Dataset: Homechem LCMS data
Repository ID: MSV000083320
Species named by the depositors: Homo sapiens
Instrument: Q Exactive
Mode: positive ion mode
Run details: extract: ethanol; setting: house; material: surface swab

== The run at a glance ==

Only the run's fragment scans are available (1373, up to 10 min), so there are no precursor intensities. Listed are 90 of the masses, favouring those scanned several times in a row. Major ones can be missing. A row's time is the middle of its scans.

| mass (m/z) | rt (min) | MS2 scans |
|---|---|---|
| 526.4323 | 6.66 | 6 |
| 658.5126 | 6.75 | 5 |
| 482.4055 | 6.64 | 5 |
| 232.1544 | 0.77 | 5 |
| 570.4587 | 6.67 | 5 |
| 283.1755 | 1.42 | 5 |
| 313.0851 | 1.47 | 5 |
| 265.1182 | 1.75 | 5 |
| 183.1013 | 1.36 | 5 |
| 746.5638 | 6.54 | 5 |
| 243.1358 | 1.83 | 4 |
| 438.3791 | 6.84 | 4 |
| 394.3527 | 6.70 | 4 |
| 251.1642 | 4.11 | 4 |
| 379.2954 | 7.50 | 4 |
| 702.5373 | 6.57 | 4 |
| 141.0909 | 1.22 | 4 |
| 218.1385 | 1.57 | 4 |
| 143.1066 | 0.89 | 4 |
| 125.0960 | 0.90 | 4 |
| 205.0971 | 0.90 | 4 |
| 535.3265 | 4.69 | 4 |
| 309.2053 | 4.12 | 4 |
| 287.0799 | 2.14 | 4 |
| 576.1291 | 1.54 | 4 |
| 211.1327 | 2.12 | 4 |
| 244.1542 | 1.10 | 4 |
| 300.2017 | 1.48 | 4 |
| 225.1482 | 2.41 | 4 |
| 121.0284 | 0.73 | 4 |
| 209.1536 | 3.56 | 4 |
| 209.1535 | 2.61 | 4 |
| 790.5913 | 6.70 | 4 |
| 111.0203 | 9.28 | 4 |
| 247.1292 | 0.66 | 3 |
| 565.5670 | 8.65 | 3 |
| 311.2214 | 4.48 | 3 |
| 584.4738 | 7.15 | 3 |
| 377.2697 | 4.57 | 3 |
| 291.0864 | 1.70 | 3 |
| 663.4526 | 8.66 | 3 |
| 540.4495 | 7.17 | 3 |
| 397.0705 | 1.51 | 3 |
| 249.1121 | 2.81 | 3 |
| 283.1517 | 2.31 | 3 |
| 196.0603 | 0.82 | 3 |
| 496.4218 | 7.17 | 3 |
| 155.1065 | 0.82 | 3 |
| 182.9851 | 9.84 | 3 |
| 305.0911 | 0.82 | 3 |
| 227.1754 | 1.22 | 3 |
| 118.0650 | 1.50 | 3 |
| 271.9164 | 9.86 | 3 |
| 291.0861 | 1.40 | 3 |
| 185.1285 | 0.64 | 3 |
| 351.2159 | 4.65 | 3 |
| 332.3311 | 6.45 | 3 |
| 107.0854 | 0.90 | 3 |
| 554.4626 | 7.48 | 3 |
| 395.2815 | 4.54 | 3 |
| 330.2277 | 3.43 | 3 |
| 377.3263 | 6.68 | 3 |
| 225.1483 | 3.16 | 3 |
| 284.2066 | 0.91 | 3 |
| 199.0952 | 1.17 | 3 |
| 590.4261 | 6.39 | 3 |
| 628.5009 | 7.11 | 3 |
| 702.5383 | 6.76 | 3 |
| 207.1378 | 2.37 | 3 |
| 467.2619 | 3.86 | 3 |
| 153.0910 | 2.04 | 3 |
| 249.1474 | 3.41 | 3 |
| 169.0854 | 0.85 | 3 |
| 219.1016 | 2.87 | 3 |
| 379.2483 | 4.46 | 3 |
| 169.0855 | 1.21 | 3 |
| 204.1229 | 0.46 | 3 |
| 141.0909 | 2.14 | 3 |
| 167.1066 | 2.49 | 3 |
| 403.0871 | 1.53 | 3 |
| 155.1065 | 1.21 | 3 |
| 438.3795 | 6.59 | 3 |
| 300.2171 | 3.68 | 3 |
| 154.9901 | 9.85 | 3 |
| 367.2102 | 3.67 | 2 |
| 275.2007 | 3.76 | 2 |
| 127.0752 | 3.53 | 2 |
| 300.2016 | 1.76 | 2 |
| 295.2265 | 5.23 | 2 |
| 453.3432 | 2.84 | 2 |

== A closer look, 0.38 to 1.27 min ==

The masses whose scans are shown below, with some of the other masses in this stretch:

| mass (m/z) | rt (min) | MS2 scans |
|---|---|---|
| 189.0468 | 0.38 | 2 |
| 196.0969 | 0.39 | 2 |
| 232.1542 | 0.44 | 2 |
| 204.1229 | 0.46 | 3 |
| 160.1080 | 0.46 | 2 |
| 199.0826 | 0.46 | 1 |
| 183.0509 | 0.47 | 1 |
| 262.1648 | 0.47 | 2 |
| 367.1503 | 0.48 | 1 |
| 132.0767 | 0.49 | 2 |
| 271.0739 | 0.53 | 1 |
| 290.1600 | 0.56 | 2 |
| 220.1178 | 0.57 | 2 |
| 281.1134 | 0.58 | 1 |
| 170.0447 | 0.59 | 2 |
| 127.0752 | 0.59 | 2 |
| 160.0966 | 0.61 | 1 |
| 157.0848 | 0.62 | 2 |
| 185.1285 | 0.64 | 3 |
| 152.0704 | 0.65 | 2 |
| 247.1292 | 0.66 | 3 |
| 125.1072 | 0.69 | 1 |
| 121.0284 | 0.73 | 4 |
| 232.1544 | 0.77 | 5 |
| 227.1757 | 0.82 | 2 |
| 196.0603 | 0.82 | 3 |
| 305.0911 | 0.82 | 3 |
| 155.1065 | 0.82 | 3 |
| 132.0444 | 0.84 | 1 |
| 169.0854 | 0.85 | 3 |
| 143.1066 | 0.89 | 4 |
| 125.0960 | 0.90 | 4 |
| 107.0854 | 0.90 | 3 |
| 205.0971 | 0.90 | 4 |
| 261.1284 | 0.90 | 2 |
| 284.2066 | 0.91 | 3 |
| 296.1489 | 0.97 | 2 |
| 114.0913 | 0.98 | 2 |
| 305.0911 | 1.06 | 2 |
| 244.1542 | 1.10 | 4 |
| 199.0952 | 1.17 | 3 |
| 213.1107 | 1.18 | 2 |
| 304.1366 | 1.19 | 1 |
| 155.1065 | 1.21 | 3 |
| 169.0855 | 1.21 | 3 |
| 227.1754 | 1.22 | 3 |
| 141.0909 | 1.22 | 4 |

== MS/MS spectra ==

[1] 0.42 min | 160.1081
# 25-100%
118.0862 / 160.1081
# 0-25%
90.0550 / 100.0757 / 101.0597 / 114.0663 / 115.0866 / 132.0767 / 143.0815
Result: Ion C6H14N3O2+, likely [M+H]+ of C6H13N3O2; structure open. Likely class: Carboxylic acids and derivatives.
Peak formulas, by exact mass:
160.1081 C6H14N3O2+ precursor
143.0815 C6H11N2O2+
132.0767 C4H10N3O2+
118.0862 C5H12NO2+
115.0866 C5H11N2O+
114.0663 C4H8N3O+
101.0597 C5H9O2+
90.0550 C3H8NO2+
Structure candidates for C6H13N3O2 [M+H]+, most likely first:
ethyl 2-[carbamimidoyl(methyl)amino]acetate, CCOC(=O)CN(C)C(=N)N: 49%
something else: 51%

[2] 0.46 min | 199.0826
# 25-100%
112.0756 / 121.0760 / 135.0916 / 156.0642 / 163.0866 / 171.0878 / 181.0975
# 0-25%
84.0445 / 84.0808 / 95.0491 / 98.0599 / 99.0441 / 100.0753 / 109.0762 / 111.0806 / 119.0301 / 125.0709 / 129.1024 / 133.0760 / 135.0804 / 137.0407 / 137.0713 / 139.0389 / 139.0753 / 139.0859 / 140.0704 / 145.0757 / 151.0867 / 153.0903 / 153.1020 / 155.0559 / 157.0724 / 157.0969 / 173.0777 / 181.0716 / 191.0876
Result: Ion C7H11N4O3+, likely [M+H]+ of C7H10N4O3; structure open.

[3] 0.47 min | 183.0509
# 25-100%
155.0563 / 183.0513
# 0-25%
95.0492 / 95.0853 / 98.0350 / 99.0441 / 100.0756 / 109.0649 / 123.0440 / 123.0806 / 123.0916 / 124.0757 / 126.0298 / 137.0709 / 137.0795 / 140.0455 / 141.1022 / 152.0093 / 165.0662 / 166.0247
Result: Ion C6H7N4O3+, likely [M+H]+ of C6H6N4O3; structure open.
Peak formulas, by exact mass:
183.0513 C6H7N4O3+ precursor
155.0563 C5H7N4O2+
140.0455 C5H6N3O2+
126.0298 C4H4N3O2+
98.0350 C3H4N3O+
Structure candidates for C6H6N4O3 [M+H]+, most likely first:
1-methyluric acid, Cn1c(=O)[nH]c2[nH]c(=O)[nH]c2c1=O: 50%
something else: 50%

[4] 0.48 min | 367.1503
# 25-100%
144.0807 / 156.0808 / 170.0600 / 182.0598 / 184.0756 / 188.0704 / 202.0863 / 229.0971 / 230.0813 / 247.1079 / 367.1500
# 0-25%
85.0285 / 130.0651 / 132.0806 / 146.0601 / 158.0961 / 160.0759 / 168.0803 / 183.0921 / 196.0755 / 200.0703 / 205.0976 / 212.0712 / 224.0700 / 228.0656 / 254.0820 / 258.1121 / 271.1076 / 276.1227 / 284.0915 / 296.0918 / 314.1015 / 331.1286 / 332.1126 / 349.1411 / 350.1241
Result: Ion C17H23N2O7+; neutral C17H22N2O7, RDBE 8; structure open.
Peak formulas, by exact mass:
367.1500 C17H23N2O7+ precursor
350.1241 C17H20NO7+
332.1126 C17H18NO6+
331.1286 C17H19N2O5+
314.1015 C17H16NO5+
296.0918 C17H14NO4+
284.0915 C16H14NO4+
276.1227 C15H18NO4+
271.1076 C15H15N2O3+
258.1121 C15H16NO3+
254.0820 C15H12NO3+
247.1079 C13H15N2O3+
230.0813 C13H12NO3+
229.0971 C13H13N2O2+
224.0700 C14H10NO2+
205.0976 C11H13N2O2+
202.0863 C12H12NO2+
200.0703 C12H10NO2+
196.0755 C13H10NO+
188.0704 C11H10NO2+
184.0756 C12H10NO+
183.0921 C12H11N2+
182.0598 C12H8NO+
170.0600 C11H8NO+
168.0803 C12H10N+
160.0759 C10H10NO+
158.0961 C11H12N+
156.0808 C11H10N+
146.0601 C9H8NO+
144.0807 C10H10N+
132.0806 C9H10N+
130.0651 C9H8N+
85.0285 C4H5O2+

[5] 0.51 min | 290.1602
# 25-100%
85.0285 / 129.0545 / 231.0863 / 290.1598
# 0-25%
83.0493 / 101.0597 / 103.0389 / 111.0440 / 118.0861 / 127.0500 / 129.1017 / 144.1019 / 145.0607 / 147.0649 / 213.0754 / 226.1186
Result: Level 3: CAR 6:1;O2 | C13H23NO6 | [M+H]+.
Peak formulas, by exact mass:
290.1598 C13H24NO6+ precursor
231.0863 C10H15O6+
213.0754 C10H13O5+
147.0649 C6H11O4+
144.1019 C7H14NO2+
129.0545 C6H9O3+
111.0440 C6H7O2+
101.0597 C5H9O2+
85.0285 C4H5O2+

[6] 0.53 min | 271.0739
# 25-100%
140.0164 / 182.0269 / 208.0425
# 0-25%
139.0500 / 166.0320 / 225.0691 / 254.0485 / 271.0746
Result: Likely 3-(Cystein-S-yl)paracetamol, CC(=O)Nc1ccc(O)c(SCC(N)C(=O)O)c1 (C11H14N2O4S, [M+H]+). Likely class: Carboxylic acids and derivatives.
Peak formulas, by exact mass:
271.0746 C11H15N2O4S+ precursor
208.0425 C10H10NO2S+
182.0269 C8H8NO2S+ (piece *Sc1cc(NC(C)=O)ccc1O)
166.0320 C8H8NOS+
140.0164 C6H6NOS+
139.0500 C6H7N2O2+
Structure candidates for C11H14N2O4S [M+H]+, most likely first:
3-(Cystein-S-yl)paracetamol, CC(=O)Nc1ccc(O)c(SCC(N)C(=O)O)c1: 74%
CC(=O)Nc1ccc(O)cc1SCC(N)C(=O)O: 4%
something else: 22%

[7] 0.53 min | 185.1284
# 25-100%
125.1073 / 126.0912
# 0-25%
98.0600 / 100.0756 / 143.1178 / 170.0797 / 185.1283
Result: Composition C9H17N2O2+; not identified further. Likely class: Pyrrolidines.
Peak formulas, by exact mass:
185.1283 C9H17N2O2+ precursor
143.1178 C7H15N2O+
126.0912 C7H12NO+
125.1073 C7H13N2+
100.0756 C5H10NO+
98.0600 C5H8NO+

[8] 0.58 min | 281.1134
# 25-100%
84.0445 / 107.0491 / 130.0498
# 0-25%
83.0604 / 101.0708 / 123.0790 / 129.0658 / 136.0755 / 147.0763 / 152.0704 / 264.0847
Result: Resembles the [M+H]+ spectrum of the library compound (NC(=O)CCC(NC(=O)CCc1ccccc1)C(=O)O, m/z 279.1339); the precursor differs by +O -CH2. Likely C13H16N2O5, observed as [M+H]+.
Peak formulas, by exact mass:
152.0704 C8H10NO2+
147.0763 C5H11N2O3+
130.0498 C5H8NO3+
129.0658 C5H9N2O2+
107.0491 C7H7O+
101.0708 C4H9N2O+
84.0445 C4H6NO+
83.0604 C4H7N2+

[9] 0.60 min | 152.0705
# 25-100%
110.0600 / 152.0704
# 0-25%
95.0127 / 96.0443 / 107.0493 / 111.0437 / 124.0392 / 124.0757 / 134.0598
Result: Composition C8H10NO2+; not identified further.
Peak formulas, by exact mass:
152.0704 C8H10NO2+ precursor
124.0392 C6H6NO2+
110.0600 C6H8NO+
96.0443 C5H6NO+
95.0127 C5H3O2+

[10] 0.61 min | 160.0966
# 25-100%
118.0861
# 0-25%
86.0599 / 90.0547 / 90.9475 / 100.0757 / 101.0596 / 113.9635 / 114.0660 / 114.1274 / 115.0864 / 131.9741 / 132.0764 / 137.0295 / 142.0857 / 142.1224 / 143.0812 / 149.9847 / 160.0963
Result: Ion C7H14NO3+, likely [M+H]+ of C7H13NO3; structure open.
Peak formulas, by exact mass:
160.0963 C7H14NO3+ precursor
118.0861 C5H12NO2+
101.0596 C5H9O2+
100.0757 C5H10NO+
90.0547 C3H8NO2+

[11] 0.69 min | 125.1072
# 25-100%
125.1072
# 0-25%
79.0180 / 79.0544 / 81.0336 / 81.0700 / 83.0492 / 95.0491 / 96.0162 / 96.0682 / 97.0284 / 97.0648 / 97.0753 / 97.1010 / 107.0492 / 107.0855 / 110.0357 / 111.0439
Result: Best ion formula, uncertain: C7H13N2+. May be an in-source fragment.

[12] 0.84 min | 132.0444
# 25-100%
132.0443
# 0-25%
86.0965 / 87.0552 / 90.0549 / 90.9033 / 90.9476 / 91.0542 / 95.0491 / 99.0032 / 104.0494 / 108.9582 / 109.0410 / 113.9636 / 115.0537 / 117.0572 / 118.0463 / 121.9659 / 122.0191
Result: Best ion formula, uncertain: C8H6NO+. This spectrum alone may not be enough to confirm it.

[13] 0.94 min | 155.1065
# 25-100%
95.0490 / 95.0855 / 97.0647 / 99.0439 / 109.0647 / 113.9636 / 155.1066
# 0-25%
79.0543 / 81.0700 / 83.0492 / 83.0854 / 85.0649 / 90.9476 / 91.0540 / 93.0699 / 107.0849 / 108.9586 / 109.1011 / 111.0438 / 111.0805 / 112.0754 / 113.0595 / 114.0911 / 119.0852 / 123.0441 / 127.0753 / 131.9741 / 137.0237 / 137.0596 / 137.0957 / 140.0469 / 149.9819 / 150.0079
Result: Ion C9H15O2+, likely [M+H]+ of C9H14O2; structure open.
Peak formulas, by exact mass:
155.1066 C9H15O2+ precursor
137.0957 C9H13O+
127.0753 C7H11O2+
119.0852 C9H11+
113.0595 C6H9O2+
111.0805 C7H11O+
111.0438 C6H7O2+
109.1011 C8H13+
109.0647 C7H9O+
99.0439 C5H7O2+
97.0647 C6H9O+
95.0855 C7H11+
95.0490 C6H7O+
93.0699 C7H9+
91.0540 C7H7+
85.0649 C5H9O+
83.0854 C6H11+
83.0492 C5H7O+
81.0700 C6H9+
79.0543 C6H7+

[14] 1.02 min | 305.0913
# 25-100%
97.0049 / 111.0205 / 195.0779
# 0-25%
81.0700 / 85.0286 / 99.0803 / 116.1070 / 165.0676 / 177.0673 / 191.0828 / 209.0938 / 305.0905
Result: Best ion formula, uncertain: C9H23O7P2+. Likely class: Organic phosphonic acids and derivatives.
Peak formulas, by exact mass:
305.0905 C9H23O7P2+ precursor
209.0938 C8H18O4P+
195.0779 C7H16O4P+
191.0828 C8H16O3P+
177.0673 C7H14O3P+
111.0205 C2H8O3P+
99.0803 C6H11O+
97.0049 CH6O3P+
81.0700 C6H9+

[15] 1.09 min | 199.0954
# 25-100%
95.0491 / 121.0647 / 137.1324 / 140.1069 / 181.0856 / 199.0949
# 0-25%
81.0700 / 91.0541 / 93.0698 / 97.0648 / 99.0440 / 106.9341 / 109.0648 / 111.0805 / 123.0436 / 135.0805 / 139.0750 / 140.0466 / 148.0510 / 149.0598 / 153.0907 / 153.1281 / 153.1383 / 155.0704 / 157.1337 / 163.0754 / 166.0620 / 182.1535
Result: Ion C10H15O4+, likely [M+H]+ of C10H14O4; structure open.
Peak formulas, by exact mass:
199.0949 C10H15O4+ precursor
181.0856 C10H13O3+
166.0620 C9H10O3+•
163.0754 C10H11O2+
155.0704 C8H11O3+
153.0907 C9H13O2+
149.0598 C9H9O2+
140.0466 C7H8O3+•
139.0750 C8H11O2+
135.0805 C9H11O+
123.0436 C7H7O2+
121.0647 C8H9O+
111.0805 C7H11O+
109.0648 C7H9O+
99.0440 C5H7O2+
97.0648 C6H9O+
95.0491 C6H7O+
93.0698 C7H9+
91.0541 C7H7+
81.0700 C6H9+

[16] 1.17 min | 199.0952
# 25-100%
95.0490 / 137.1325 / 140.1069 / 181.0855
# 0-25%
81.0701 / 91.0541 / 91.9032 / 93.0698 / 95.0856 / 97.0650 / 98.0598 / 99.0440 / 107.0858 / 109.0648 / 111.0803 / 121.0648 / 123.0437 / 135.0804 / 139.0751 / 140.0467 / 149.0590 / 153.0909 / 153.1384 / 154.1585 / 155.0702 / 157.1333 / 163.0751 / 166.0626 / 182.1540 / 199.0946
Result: Ion C10H15O4+, likely [M+H]+ of C10H14O4; structure open.
Peak formulas, by exact mass:
199.0946 C10H15O4+ precursor
181.0855 C10H13O3+
166.0626 C9H10O3+•
163.0751 C10H11O2+
155.0702 C8H11O3+
153.0909 C9H13O2+
149.0590 C9H9O2+
140.0467 C7H8O3+•
139.0751 C8H11O2+
135.0804 C9H11O+
123.0437 C7H7O2+
121.0648 C8H9O+
111.0803 C7H11O+
109.0648 C7H9O+
107.0858 C8H11+
99.0440 C5H7O2+
97.0650 C6H9O+
95.0856 C7H11+
95.0490 C6H7O+
93.0698 C7H9+
91.0541 C7H7+
81.0701 C6H9+

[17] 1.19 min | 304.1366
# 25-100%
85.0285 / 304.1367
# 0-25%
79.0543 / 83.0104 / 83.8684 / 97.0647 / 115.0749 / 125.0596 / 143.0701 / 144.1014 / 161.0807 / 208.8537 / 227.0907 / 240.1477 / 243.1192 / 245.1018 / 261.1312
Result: Ion C11H23NNaO7+, likely [M+Na]+ of C11H23NO7; structure open. This ion alone may not settle the call.
Peak formulas, by exact mass:
304.1367 C11H23NNaO7+ precursor
261.1312 C10H22NaO6+
245.1018 C11H17O6+
227.0907 C11H15O5+
161.0807 C7H13O4+
144.1014 C7H14NO2+
143.0701 C7H11O3+
125.0596 C7H9O2+
115.0749 C6H11O2+
97.0647 C6H9O+
85.0285 C4H5O2+
83.0104 C2H4NaO2+
79.0543 C6H7+

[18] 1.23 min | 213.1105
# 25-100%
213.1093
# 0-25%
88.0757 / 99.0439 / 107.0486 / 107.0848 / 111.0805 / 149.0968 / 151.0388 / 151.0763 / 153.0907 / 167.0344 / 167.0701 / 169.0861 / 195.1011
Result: Best ion formula, uncertain: C9H18NaO4+. A better scan would help confirm this.

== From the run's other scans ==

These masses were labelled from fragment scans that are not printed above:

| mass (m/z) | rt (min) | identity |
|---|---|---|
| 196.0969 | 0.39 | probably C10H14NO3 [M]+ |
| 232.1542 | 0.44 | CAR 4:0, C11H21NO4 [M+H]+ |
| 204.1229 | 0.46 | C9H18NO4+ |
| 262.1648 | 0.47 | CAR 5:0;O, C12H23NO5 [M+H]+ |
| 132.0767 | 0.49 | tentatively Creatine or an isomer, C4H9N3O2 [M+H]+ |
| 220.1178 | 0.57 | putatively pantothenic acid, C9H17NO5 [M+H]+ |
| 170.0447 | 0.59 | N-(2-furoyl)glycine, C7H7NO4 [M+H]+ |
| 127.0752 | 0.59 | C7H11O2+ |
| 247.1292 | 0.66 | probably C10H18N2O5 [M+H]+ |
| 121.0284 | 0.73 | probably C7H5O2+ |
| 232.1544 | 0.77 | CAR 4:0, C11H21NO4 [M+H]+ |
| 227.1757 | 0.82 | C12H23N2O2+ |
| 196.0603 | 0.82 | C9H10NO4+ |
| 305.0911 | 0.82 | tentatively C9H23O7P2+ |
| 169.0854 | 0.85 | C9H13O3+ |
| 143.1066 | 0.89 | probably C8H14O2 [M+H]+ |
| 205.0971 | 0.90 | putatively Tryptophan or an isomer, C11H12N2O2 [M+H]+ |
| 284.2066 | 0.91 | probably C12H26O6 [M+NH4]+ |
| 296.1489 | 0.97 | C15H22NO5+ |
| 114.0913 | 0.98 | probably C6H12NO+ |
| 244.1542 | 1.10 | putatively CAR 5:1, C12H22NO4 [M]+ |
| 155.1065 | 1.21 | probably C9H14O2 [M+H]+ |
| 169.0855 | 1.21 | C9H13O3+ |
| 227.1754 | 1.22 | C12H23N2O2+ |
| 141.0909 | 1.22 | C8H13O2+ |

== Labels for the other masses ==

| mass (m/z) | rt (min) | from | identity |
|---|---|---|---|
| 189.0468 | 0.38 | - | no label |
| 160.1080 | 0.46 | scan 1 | probably C6H13N3O2 [M+H]+ |
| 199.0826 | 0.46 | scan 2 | probably C7H10N4O3 [M+H]+ |
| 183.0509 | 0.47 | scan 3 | probably C6H6N4O3 [M+H]+ |
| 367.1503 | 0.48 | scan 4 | C17H23N2O7+ |
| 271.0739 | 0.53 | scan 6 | likely 3-(Cystein-S-yl)paracetamol, C11H14N2O4S [M+H]+ |
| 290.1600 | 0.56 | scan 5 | CAR 6:1;O2, C13H23NO6 [M+H]+ |
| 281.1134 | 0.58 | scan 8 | probably C13H16N2O5 [M+H]+ |
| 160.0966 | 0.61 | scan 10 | probably C7H13NO3 [M+H]+ |
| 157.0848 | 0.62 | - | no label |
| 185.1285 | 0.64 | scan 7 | C9H17N2O2+ |
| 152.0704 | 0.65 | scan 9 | C8H10NO2+ |
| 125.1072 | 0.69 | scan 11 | tentatively C7H13N2+ |
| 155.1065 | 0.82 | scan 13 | probably C9H14O2 [M+H]+ |
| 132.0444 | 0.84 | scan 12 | tentatively C8H6NO+ |
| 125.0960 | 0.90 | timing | probably [M+H-H2O]+ of the molecule that gives 143.1066 (C8H14O2) |
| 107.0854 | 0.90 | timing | probably [M+H-2H2O]+ of the molecule that gives 143.1066 (C8H14O2) |
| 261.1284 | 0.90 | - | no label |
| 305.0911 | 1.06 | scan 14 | tentatively C9H23O7P2+ |
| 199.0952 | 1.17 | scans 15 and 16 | probably C10H14O4 [M+H]+ |
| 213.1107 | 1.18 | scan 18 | tentatively C9H18NaO4+ |
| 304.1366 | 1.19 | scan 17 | probably C11H23NO7 [M+Na]+ |

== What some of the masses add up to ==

- At 0.89 min, 3 masses probably come from one molecule, C8H14O2: 143.1066 [M+H]+, 125.0960 [M+H-H2O]+ and 107.0854 [M+H-2H2O]+.